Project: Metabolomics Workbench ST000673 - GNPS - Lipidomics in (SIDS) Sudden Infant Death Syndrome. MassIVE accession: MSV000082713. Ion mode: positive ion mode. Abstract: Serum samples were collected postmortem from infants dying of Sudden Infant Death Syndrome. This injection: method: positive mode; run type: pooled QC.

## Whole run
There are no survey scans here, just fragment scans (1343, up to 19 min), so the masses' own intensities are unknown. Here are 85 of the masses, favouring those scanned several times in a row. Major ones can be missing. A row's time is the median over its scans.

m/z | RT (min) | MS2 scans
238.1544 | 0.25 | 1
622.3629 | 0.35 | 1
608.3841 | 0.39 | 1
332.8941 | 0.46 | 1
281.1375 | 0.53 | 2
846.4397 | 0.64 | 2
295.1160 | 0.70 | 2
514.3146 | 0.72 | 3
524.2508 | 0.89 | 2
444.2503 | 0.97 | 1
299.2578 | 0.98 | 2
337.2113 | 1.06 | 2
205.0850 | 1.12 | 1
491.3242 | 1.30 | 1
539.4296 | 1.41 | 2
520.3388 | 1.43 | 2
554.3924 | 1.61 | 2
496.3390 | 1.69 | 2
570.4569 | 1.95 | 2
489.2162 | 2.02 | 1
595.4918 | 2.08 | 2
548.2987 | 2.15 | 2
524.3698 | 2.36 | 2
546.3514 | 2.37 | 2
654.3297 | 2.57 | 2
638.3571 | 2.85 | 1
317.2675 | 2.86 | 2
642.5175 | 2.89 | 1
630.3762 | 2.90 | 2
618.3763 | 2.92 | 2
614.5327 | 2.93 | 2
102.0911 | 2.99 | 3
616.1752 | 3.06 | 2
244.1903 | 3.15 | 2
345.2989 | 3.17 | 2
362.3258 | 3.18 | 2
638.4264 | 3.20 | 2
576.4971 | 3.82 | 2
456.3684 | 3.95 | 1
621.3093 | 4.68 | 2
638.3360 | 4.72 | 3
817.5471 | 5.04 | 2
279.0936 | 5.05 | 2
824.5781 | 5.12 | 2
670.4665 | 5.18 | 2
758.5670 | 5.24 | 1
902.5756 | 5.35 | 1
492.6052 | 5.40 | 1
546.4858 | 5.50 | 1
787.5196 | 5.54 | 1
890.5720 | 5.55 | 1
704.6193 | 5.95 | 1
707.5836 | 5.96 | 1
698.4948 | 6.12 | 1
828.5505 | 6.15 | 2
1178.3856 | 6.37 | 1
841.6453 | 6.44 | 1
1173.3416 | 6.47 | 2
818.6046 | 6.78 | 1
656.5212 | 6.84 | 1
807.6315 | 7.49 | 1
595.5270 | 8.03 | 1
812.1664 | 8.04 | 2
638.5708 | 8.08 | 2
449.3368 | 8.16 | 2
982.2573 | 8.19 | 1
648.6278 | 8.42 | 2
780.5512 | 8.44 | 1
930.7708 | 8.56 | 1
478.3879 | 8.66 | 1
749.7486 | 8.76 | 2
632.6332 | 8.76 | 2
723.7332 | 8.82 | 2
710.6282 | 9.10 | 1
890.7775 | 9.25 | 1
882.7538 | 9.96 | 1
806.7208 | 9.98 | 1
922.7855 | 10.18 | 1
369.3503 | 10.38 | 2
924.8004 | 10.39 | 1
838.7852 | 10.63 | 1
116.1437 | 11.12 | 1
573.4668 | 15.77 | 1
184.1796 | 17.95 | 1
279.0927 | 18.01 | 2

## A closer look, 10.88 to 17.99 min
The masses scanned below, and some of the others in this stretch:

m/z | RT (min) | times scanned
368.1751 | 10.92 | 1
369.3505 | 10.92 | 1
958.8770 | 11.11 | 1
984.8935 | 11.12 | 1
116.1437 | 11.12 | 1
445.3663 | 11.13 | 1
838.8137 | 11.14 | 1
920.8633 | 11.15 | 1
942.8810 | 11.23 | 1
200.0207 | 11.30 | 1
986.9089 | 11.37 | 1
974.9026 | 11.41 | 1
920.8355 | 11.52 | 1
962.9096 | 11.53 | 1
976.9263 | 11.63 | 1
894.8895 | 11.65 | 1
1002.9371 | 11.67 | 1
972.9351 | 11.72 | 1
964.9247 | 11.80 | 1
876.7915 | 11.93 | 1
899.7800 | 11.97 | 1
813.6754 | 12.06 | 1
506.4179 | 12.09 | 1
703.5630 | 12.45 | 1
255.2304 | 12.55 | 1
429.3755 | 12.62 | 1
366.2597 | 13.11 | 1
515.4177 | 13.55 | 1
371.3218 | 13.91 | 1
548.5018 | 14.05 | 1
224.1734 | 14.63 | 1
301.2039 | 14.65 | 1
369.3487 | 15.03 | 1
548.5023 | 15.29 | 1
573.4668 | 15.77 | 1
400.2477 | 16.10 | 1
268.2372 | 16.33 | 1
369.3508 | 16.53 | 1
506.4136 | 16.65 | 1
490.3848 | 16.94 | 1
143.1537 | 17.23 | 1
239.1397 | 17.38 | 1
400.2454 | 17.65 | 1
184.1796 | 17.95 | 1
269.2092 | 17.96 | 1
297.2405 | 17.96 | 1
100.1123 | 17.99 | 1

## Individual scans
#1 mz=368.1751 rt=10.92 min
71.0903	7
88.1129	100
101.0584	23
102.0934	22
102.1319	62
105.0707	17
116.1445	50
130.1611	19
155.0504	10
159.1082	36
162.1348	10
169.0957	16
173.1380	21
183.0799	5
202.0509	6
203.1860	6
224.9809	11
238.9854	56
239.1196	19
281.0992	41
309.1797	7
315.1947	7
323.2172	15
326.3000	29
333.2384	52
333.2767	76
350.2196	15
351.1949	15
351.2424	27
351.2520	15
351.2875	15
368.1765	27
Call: Small ions: 105.0707 C8H9+, 88.1129 C5H14N+.

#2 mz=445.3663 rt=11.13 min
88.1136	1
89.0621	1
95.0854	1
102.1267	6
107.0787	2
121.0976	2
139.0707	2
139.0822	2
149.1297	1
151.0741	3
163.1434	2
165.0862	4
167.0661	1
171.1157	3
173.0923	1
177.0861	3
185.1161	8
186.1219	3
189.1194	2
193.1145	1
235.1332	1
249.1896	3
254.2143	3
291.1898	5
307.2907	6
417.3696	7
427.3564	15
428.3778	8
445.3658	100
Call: Ion formula probably C29H49O3+.

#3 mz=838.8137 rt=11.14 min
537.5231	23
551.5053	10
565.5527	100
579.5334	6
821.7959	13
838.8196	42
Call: Ion formula probably C53H106NO5+.

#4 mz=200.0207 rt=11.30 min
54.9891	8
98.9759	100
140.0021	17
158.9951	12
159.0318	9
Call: Likely calcium adduct ion: CaC6H10NO4+.

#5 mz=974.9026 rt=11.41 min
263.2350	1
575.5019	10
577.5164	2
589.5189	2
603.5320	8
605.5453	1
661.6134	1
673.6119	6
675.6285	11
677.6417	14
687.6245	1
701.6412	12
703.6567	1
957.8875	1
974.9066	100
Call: Ion formula probably C62H120NO6+.
Fragment ions: 575.5019 C37H67O4+; 577.5164 C37H69O4+; 589.5189 C38H69O4+; 603.5320 C39H71O4+; 661.6134 C43H81O4+; 673.6119 C44H81O4+; 675.6285 C44H83O4+; 677.6417 C44H85O4+; 687.6245 C45H83O4+; 701.6412 C46H85O4+; 703.6567 C46H87O4+; 957.8875 C62H117O6+ (loss of NH3); 974.9066 precursor

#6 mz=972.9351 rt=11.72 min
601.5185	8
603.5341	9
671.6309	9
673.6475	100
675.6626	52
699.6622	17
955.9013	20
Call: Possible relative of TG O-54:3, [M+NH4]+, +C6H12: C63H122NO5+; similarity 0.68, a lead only.

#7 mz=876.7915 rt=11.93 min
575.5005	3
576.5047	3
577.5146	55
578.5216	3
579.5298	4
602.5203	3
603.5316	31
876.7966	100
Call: Composition C55H104NO6+; not identified further. The selected precursor is its M+2 isotope peak.

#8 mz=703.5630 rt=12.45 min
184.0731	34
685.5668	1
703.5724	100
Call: Formula candidates: C40H80O7P+, score 0.29.

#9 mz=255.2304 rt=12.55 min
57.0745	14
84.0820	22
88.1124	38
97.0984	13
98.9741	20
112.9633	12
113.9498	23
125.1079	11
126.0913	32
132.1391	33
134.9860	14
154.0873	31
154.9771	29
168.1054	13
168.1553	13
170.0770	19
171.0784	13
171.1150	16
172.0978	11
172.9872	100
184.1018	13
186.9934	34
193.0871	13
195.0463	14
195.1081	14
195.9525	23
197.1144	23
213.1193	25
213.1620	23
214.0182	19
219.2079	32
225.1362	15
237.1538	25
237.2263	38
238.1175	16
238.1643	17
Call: Not annotated.

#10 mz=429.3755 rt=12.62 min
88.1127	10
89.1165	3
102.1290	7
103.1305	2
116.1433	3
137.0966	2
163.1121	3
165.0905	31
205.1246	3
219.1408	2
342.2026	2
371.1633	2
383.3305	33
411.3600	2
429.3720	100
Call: Small ions: 163.1121 C11H15O+, 137.0966 C9H13O+, 116.1433 C7H18N+, 88.1127 C5H14N+.

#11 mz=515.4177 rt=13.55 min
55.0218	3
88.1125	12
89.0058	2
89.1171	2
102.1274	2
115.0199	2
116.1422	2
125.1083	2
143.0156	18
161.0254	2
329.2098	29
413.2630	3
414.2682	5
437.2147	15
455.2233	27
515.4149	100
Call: Small ions: 102.1274 C6H16N+, 88.1125 C5H14N+.

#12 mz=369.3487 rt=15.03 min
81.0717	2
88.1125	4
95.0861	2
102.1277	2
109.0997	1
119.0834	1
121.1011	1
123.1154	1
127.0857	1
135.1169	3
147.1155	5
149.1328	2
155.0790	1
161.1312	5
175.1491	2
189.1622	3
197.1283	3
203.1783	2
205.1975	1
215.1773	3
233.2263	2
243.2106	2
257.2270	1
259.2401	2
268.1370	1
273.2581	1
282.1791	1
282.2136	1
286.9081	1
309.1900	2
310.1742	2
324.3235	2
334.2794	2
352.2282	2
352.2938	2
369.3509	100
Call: Ion formula probably C27H45+. This scan alone may not settle the call.

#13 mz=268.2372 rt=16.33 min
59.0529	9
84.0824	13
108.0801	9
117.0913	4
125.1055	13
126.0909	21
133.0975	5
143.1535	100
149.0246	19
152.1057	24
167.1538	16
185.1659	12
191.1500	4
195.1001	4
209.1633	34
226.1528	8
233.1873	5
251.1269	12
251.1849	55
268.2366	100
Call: Losses from the precursor: C3H9N to 209.1633. Small ions: 167.1538 C10H19N2+, 143.1535 C8H19N2+, 108.0801 C7H10N+.

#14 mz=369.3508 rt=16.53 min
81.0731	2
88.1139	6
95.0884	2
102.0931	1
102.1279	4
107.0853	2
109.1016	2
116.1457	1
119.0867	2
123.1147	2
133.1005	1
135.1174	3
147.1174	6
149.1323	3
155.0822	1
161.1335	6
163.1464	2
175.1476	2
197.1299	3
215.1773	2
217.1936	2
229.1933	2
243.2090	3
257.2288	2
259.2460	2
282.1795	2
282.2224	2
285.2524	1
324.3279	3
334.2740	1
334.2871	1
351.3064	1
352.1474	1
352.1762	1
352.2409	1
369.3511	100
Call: Ion formula probably C27H45+. This spectrum alone may not be enough to confirm it.

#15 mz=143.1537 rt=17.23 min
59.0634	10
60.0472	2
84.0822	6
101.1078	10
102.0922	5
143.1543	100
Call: Likely formula C8H18N2 ([M+H]+, ion C8H19N2+).

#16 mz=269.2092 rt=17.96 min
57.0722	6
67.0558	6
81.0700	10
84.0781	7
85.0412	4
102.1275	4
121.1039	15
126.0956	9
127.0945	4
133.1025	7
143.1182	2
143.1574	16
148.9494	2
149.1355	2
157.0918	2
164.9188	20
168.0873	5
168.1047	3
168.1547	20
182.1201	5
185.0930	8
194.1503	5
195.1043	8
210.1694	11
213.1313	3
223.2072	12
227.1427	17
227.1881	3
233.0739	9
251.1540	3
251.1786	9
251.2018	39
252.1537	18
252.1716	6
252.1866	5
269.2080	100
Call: Small ions: 102.1275 C6H16N+.

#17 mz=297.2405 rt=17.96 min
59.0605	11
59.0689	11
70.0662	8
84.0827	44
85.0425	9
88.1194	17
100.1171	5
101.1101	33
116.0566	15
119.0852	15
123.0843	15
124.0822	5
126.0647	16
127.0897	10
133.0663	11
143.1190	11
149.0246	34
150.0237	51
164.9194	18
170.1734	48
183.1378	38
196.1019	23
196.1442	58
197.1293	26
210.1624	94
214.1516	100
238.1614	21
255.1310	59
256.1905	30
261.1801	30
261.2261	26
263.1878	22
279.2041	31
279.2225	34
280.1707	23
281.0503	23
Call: Small ions: 59.0605 C2H7N2+.

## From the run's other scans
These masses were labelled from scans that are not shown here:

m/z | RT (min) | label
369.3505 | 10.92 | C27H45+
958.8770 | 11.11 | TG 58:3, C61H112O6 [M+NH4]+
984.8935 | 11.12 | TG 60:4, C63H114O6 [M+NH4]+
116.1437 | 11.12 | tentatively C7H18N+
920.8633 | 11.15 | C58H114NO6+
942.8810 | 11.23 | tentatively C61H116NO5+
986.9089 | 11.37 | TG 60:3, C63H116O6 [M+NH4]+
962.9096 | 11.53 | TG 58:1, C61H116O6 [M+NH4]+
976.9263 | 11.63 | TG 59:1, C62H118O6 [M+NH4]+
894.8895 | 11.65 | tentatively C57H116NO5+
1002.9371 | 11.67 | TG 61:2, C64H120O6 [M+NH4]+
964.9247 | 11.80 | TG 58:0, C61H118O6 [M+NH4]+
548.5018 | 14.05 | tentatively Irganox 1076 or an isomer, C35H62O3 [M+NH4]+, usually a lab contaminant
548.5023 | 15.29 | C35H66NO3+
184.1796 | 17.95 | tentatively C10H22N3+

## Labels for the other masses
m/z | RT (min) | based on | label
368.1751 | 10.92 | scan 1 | not assigned
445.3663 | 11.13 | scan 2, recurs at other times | tentatively C29H49O3+ (perhaps background, or a peak's tail)
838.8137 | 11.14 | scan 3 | perhaps an isotope peak of C53H106NO5+
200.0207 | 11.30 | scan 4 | probably a calcium adduct ion
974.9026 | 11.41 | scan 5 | tentatively C62H120NO6+
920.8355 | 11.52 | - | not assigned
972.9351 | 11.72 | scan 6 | not assigned
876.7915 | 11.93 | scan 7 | perhaps an isotope peak of C55H104NO6+
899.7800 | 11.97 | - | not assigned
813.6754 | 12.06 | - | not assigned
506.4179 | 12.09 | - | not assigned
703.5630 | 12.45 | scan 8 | not assigned
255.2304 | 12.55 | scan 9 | not assigned
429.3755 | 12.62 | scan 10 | not assigned
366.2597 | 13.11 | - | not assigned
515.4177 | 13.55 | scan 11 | not assigned
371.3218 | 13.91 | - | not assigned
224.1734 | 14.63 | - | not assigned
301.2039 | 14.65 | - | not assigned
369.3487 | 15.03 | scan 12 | tentatively C27H45+
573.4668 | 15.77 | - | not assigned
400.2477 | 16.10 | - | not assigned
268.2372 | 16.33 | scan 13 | not assigned
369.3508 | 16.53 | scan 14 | tentatively C27H45+
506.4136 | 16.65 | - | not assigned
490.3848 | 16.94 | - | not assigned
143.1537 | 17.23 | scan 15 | probably C8H18N2 [M+H]+
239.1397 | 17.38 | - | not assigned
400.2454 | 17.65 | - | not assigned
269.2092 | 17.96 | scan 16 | not assigned
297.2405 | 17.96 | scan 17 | not assigned
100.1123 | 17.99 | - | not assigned